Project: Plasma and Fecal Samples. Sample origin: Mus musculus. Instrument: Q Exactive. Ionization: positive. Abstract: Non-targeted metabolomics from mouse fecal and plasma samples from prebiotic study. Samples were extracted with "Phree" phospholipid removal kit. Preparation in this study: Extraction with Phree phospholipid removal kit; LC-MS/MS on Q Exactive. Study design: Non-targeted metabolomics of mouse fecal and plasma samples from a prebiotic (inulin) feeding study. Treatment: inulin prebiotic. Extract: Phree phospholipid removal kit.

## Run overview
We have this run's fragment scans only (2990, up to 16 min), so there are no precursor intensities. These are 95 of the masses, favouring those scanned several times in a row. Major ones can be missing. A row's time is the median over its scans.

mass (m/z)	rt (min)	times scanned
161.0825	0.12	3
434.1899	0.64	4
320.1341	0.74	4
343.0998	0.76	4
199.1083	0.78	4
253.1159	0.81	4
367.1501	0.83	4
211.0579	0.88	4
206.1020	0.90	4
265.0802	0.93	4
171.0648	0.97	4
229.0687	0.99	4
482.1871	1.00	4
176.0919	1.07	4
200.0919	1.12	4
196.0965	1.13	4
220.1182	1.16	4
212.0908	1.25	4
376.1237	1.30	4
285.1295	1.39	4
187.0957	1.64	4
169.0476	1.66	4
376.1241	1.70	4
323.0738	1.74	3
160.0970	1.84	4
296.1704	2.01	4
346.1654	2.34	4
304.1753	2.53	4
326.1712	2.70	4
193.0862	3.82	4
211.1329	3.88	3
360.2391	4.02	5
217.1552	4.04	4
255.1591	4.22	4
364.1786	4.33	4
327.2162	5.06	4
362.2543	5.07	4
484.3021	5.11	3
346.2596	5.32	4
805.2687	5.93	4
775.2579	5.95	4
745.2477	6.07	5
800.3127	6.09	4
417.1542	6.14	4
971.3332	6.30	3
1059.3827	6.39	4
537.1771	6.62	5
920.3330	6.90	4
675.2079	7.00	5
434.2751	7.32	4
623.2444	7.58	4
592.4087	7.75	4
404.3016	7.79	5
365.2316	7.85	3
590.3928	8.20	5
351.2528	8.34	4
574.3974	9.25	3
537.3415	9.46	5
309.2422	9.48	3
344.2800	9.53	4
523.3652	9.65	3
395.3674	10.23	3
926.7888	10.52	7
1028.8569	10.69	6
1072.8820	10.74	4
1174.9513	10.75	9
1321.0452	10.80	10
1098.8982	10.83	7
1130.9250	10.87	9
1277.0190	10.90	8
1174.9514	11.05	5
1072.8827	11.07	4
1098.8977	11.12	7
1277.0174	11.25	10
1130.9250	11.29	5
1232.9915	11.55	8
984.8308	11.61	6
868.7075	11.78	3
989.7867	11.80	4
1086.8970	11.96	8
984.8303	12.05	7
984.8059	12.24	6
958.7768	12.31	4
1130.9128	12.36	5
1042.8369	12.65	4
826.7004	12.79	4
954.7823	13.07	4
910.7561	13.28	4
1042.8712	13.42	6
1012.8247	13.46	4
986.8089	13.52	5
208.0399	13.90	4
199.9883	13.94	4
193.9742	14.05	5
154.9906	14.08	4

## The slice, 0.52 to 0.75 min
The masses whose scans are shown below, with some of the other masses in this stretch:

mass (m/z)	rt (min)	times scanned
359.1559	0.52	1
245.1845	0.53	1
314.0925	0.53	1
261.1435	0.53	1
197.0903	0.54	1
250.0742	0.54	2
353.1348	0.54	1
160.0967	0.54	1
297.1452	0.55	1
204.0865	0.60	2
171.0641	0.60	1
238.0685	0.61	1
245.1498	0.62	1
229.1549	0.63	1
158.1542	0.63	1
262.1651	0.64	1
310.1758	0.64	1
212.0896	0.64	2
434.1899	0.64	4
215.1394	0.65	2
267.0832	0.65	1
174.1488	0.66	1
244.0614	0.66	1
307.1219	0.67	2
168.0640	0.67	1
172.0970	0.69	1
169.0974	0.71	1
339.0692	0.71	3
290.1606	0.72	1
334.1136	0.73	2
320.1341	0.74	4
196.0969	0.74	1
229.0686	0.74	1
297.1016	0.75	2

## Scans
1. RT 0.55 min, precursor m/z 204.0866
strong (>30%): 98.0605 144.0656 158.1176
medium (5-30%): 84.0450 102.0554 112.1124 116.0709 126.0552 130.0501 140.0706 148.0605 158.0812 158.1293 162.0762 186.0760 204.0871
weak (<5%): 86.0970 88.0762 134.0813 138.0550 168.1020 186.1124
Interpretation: Likely formula C8H13NO5 ([M+H]+, ion C8H14NO5+).
Peaks: 204.0871: precursor; 186.0760: C8H12NO4+ (H2O lost); 162.0762: C6H12NO4+ (C2H2O lost); 158.0812: C7H12NO3+ (CH2O2 lost); 148.0605: C5H10NO4+ (C3H4O lost); 144.0656: C6H10NO3+ (C2H4O2 lost); 140.0706: C7H10NO2+ (CH2O2 + H2O lost); 138.0550: C7H8NO2+; 134.0813: C5H12NO3+ (C3H2O2 lost); 130.0501: C5H8NO3+ (C3H6O2 lost); 126.0552: C6H8NO2+ (C2H6O3 lost); 116.0709: C5H10NO2+ (C3H4O3 lost); 102.0554: C4H8NO2+; 98.0605: C5H8NO+; 88.0762: C4H10NO+; 86.0970: C5H12N+; 84.0450: C4H6NO+

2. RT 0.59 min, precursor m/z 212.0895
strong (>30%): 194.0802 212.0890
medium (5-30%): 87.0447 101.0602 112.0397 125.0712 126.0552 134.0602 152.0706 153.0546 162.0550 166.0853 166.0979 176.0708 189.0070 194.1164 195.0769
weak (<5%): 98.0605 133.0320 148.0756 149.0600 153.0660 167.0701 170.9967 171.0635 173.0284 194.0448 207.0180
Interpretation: Composition C8H15NNaO4+; not identified further. This ion alone may not settle the call.

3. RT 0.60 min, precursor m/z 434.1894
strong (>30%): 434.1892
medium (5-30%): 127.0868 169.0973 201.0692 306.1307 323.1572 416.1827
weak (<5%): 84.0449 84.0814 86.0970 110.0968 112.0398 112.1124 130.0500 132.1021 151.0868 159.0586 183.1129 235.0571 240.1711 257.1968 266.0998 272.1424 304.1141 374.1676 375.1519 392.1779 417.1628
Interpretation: Likely formula C17H31N5O4S2 ([M+H]+, ion C17H32N5O4S2+). Likely class: Carboxylic acids and derivatives.
Peaks: 434.1892: precursor; 417.1628: C17H29N4O4S2+ (NH3 lost); 392.1779: C15H30N5O3S2+ (C2H2O lost); 375.1519: C15H27N4O3S2+ (C2H5NO lost); 374.1676: C15H28N5O2S2+ (C2H4O2 lost); 323.1572: C12H27N4O2S2+; 306.1307: C12H24N3O2S2+; 272.1424: C12H22N3O2S+; 266.0998: C9H20N3O2S2+; 257.1968: C12H25N4O2+; 240.1711: C12H22N3O2+; 235.0571: C8H15N2O2S2+; 201.0692: C8H13N2O2S+; 183.1129: C9H15N2O2+; 169.0973: C8H13N2O2+; 159.0586: C6H11N2OS+; 151.0868: C8H11N2O+; 132.1021: C6H14NO2+; 130.0500: C5H8NO3+; 127.0868: C6H11N2O+; 112.1124: C7H14N+; 112.0398: C5H6NO2+; 110.0968: C7H12N+; 86.0970: C5H12N+; 84.0814: C5H10N+; 84.0449: C4H6NO+

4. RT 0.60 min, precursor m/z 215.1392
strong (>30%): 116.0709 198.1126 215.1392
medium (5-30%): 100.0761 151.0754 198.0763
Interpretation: Likely formula C10H18N2O3 ([M+H]+, ion C10H19N2O3+). Likely class: Carboxylic acids and derivatives.
Peaks: 215.1392: precursor; 198.1126: C10H16NO3+ (NH3 lost); 151.0754: C9H11O2+; 116.0709: C5H10NO2+ (C5H9NO lost); 100.0761: C5H10NO+

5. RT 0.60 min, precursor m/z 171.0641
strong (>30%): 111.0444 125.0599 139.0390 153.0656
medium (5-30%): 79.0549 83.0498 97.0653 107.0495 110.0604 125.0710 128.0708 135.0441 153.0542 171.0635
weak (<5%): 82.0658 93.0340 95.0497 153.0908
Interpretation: Precursor loses CH4O to 139.0390, 2 H2O to 135.0441, CH2O2 to 125.0599. Small ions: 139.0390 C7H7O3+, 125.0710 C6H9N2O+, 125.0599 C7H9O2+, 111.0444 C6H7O2+, 110.0604 C6H8NO+, 107.0495 C7H7O+, 97.0653 C6H9O+, 83.0498 C5H7O+, 79.0549 C6H7+.

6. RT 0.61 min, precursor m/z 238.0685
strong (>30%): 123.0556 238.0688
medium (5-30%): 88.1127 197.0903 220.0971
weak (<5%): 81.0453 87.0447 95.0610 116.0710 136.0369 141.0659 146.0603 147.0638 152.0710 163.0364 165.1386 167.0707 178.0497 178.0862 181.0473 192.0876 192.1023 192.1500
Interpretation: Best ion formula, uncertain: C9H13NNaO5+. This ion alone may not settle the call.

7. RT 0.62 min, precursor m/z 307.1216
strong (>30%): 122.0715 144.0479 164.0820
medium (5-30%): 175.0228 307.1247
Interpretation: Likely formula C14H19N4O2S ([M]+, ion C14H19N4O2S+).
Ranked candidates for C14H19N4O2S [M]+: CC(=O)Nc1nc(C)ncc1C[n+]1csc(CCO)c1C (in silico) (20%); CC(=O)OCCc1sc[n+](Cc2cnc(C)nc2N)c1C (9%); CC(=O)Nc1ccc(C[n+]2csc(CCO)c2C)c(N)n1 (3%); something else (68%)
Peaks: 307.1247: precursor; 164.0820: C8H10N3O+; 144.0479: C6H10NOS+; 122.0715: C6H8N3+

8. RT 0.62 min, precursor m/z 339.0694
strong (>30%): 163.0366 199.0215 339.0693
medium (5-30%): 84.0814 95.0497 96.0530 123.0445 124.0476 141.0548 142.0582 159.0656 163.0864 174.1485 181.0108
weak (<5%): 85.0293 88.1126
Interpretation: Likely formula C13H16O9 ([M+Na]+, ion C13H16NaO9+). Likely class: Organooxygen compounds.
Peaks: 339.0693: precursor; 199.0215: C6H8NaO6+; 181.0108: C6H6NaO5+; 163.0366: C7H8NaO3+; 159.0656: C7H11O4+; 141.0548: C7H9O3+; 123.0445: C7H7O2+; 95.0497: C6H7O+; 85.0293: C4H5O2+

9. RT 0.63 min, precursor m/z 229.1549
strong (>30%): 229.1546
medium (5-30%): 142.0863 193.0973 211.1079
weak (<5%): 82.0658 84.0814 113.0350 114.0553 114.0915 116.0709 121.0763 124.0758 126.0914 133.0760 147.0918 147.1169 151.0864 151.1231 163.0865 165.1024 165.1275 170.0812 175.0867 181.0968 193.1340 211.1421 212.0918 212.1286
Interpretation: Composition C11H21N2O3+; not identified further.
Peaks: 229.1546: precursor; 212.1286: C11H18NO3+ (NH3 lost); 193.1340: C11H17N2O+ (2 H2O lost); 181.0968: C9H13N2O2+; 170.0812: C8H12NO3+ (C3H9N lost); 165.1024: C9H13N2O+; 163.0865: C9H11N2O+; 151.1231: C9H15N2+ (C2H6O3 lost); 151.0864: C8H11N2O+; 147.0918: C9H11N2+; 142.0863: C7H12NO2+ (C4H9NO lost); 133.0760: C8H9N2+; 126.0914: C7H12NO+; 124.0758: C7H10NO+; 121.0763: C7H9N2+; 116.0709: C5H10NO2+; 114.0915: C6H12NO+; 114.0553: C5H8NO2+; 113.0350: C4H5N2O2+; 84.0814: C5H10N+; 82.0658: C5H8N+

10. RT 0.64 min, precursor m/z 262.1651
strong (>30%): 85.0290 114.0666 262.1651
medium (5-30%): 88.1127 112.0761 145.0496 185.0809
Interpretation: Lipid: CAR 5:0;O (C12H23NO5, [M+H]+).
Peaks: 262.1651: precursor; 185.0809: C9H13O4+; 145.0496: C6H9O4+; 112.0761: C6H10NO+; 88.1127: C5H14N+; 85.0290: C4H5O2+

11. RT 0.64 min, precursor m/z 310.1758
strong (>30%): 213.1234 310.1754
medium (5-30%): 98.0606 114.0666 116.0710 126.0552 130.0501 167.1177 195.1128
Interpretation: Likely Pro-Pro-Pro, O=C(O)C1CCCN1C(=O)C1CCCN1C(=O)C1CCCN1 or a close isomer (C15H23N3O4, [M+H]+).
Peaks: 310.1754: precursor; 213.1234: C10H17N2O3+ (C5H7NO lost); 195.1128: C10H15N2O2+; 167.1177: C9H15N2O+; 130.0501: C5H8NO3+; 126.0552: C6H8NO2+; 116.0710: C5H10NO2+; 114.0666: C4H8N3O+; 98.0606: C5H8NO+

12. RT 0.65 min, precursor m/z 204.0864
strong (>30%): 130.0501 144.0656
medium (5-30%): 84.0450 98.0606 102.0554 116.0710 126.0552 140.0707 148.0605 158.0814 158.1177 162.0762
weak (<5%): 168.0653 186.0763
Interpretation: Likely formula C8H13NO5 ([M+H]+, ion C8H14NO5+).
Peaks: 186.0763: C8H12NO4+ (H2O lost); 168.0653: C8H10NO3+ (2 H2O lost); 162.0762: C6H12NO4+ (C2H2O lost); 158.0814: C7H12NO3+ (CH2O2 lost); 148.0605: C5H10NO4+ (C3H4O lost); 144.0656: C6H10NO3+ (C2H4O2 lost); 140.0707: C7H10NO2+ (CH2O2 + H2O lost); 130.0501: C5H8NO3+ (C3H6O2 lost); 126.0552: C6H8NO2+ (C2H6O3 lost); 116.0710: C5H10NO2+ (C3H4O3 lost); 102.0554: C4H8NO2+; 98.0606: C5H8NO+; 84.0450: C4H6NO+

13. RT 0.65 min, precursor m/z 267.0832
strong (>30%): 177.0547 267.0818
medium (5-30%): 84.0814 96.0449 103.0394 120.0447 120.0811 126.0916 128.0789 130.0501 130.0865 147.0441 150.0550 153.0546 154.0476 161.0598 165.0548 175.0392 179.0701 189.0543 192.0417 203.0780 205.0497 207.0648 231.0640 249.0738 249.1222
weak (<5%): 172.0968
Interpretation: Small ions: 130.0501 C5H8NO3+, 103.0394 C4H7O3+.

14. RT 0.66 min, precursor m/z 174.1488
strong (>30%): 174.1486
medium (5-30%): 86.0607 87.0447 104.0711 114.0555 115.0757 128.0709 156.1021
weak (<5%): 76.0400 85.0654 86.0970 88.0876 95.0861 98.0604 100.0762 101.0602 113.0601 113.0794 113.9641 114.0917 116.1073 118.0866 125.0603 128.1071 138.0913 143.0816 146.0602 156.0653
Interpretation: Likely formula C9H19NO2 ([M+H]+, ion C9H20NO2+).
Peaks: 174.1486: precursor; 128.1071: C7H14NO+ (C2H6O lost); 118.0866: C5H12NO2+ (C4H8 lost); 116.1073: C6H14NO+ (C3H6O lost); 115.0757: C6H11O2+ (C3H9N lost); 114.0917: C6H12NO+ (C3H8O lost); 104.0711: C4H10NO2+ (C5H10 lost); 101.0602: C5H9O2+ (C4H11N lost); 100.0762: C5H10NO+ (C4H10O lost); 95.0861: C7H11+; 87.0447: C4H7O2+ (C5H13N lost); 86.0970: C5H12N+ (C4H8O2 lost); 86.0607: C4H8NO+ (C5H12O lost); 85.0654: C5H9O+ (C4H11NO lost); 76.0400: C2H6NO2+ (C7H14 lost)

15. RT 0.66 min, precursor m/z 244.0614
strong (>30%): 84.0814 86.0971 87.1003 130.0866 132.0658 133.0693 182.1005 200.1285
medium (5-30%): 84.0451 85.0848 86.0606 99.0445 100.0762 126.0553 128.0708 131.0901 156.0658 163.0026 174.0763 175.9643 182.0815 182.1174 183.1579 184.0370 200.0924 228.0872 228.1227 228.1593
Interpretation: Likely formula C8H15NO4S ([M+Na]+, ion C8H15NNaO4S+). Likely class: Carboxylic acids and derivatives. This ion alone may not settle the call.
Peaks: 174.0763: C7H12NO4+ (CH3NaS lost); 156.0658: C7H10NO3+; 133.0693: C6H13OS+; 132.0658: C5H10NO3+; 131.0901: C7H15S+; 130.0866: C6H12NO2+; 128.0708: C6H10NO2+; 126.0553: C6H8NO2+; 100.0762: C5H10NO+; 99.0445: C5H7O2+; 86.0971: C5H12N+; 86.0606: C4H8NO+; 84.0814: C5H10N+; 84.0451: C4H6NO+

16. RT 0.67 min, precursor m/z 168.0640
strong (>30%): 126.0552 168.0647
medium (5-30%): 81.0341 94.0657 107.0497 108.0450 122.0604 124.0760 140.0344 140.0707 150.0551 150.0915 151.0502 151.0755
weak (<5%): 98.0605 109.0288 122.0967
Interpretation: Small ions: 140.0707 C7H10NO2+, 140.0344 C6H6NO3+, 126.0552 C6H8NO2+, 124.0760 C7H10NO+, 122.0604 C7H8NO+, 109.0288 C6H5O2+.

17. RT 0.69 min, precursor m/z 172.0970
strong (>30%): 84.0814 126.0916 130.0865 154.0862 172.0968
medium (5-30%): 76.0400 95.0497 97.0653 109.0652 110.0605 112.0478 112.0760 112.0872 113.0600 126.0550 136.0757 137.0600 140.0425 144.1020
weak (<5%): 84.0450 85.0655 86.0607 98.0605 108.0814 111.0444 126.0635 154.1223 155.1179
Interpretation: Composition C8H14NO3+; not identified further.
Peaks: 172.0968: precursor; 154.0862: C8H12NO2+ (H2O lost); 144.1020: C7H14NO2+ (CO lost); 137.0600: C8H9O2+ (H2O + NH3 lost); 136.0757: C8H10NO+ (2 H2O lost); 130.0865: C6H12NO2+ (C2H2O lost); 126.0916: C7H12NO+ (CH2O2 lost); 126.0550: C6H8NO2+ (C2H6O lost); 113.0600: C6H9O2+ (C2H5NO lost); 112.0760: C6H10NO+ (C2H4O2 lost); 111.0444: C6H7O2+ (C2H7NO lost); 110.0605: C6H8NO+ (C2H6O2 lost); 109.0652: C7H9O+ (CH5NO2 lost); 108.0814: C7H10N+ (CH2O2 + H2O lost); 98.0605: C5H8NO+ (C3H6O2 lost); 97.0653: C6H9O+ (C2H5NO2 lost); 95.0497: C6H7O+ (C2H7NO2 lost); 86.0607: C4H8NO+ (C4H6O2 lost); 85.0655: C5H9O+ (C3H5NO2 lost); 84.0814: C5H10N+ (C3H4O3 lost); 84.0450: C4H6NO+ (C4H8O2 lost); 76.0400: C2H6NO2+ (C6H8O lost)

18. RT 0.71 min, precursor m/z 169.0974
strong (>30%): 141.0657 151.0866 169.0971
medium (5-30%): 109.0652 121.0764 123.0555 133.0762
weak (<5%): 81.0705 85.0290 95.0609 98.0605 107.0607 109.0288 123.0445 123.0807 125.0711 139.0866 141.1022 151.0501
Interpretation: Composition C8H13N2O2+; not identified further.
Peaks: 169.0971: precursor; 151.0866: C8H11N2O+ (H2O lost); 141.1022: C7H13N2O+ (CO lost); 141.0657: C6H9N2O2+ (C2H4 lost); 139.0866: C7H11N2O+ (CH2O lost); 133.0762: C8H9N2+ (2 H2O lost); 125.0711: C6H9N2O+ (C2H4O lost); 123.0555: C6H7N2O+ (C2H6O lost); 123.0445: C7H7O2+ (CH6N2 lost); 121.0764: C7H9N2+ (CH4O2 lost); 109.0652: C7H9O+ (CH4N2O lost); 109.0288: C6H5O2+ (C2H8N2 lost); 107.0607: C6H7N2+ (C2H6O2 lost); 98.0605: C5H8NO+ (C3H5NO lost); 95.0609: C5H7N2+ (C3H6O2 lost); 85.0290: C4H5O2+ (C4H8N2 lost); 81.0705: C6H9+ (C2H4N2O2 lost)

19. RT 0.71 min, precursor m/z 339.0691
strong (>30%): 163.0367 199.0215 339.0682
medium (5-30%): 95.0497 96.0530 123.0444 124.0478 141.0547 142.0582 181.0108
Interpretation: Likely formula C13H16O9 ([M+Na]+, ion C13H16NaO9+). Likely class: Organooxygen compounds.
Peaks: 339.0682: precursor; 199.0215: C6H8NaO6+; 181.0108: C6H6NaO5+; 163.0367: C7H8NaO3+; 141.0547: C7H9O3+; 123.0444: C7H7O2+; 95.0497: C6H7O+

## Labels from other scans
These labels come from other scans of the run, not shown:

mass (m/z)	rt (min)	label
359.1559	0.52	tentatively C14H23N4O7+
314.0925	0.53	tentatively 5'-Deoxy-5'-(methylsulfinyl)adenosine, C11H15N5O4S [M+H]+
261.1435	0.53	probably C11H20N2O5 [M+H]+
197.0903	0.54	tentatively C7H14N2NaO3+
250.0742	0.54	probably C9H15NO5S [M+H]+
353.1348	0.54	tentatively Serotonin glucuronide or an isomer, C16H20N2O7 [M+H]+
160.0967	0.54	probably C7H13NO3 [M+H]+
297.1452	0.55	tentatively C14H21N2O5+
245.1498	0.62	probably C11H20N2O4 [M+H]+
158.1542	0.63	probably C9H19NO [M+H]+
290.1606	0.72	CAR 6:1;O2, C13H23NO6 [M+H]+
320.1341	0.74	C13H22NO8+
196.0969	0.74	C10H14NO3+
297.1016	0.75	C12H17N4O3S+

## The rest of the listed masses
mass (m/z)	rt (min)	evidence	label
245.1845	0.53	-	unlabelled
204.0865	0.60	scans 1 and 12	probably C8H13NO5 [M+H]+
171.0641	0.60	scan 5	unlabelled
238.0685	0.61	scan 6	tentatively C9H13NNaO5+
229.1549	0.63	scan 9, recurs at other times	C11H21N2O3+ (perhaps background, or a peak's tail)
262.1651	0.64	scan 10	CAR 5:0;O, C12H23NO5 [M+H]+
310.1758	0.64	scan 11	likely Pro-Pro-Pro or an isomer, C15H23N3O4 [M+H]+
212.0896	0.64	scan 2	probably C8H15NNaO4+
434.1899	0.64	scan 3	probably C17H31N5O4S2 [M+H]+
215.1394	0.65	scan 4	probably C10H18N2O3 [M+H]+
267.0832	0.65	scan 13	unlabelled
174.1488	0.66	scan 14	probably C9H19NO2 [M+H]+
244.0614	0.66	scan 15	probably C8H15NO4S [M+Na]+
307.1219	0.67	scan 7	probably C14H19N4O2S [M]+
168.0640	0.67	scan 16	unlabelled
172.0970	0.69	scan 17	C8H14NO3+
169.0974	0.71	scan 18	C8H13N2O2+
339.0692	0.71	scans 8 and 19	probably C13H16O9 [M+Na]+
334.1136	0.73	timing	probably [M+NH4]+ of the molecule that gives 339.0692 (C13H16O9)
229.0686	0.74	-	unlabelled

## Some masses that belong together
- At 0.71 min, 2 masses probably come from one molecule, C13H16O9: 339.0692 [M+Na]+ and 334.1136 [M+NH4]+.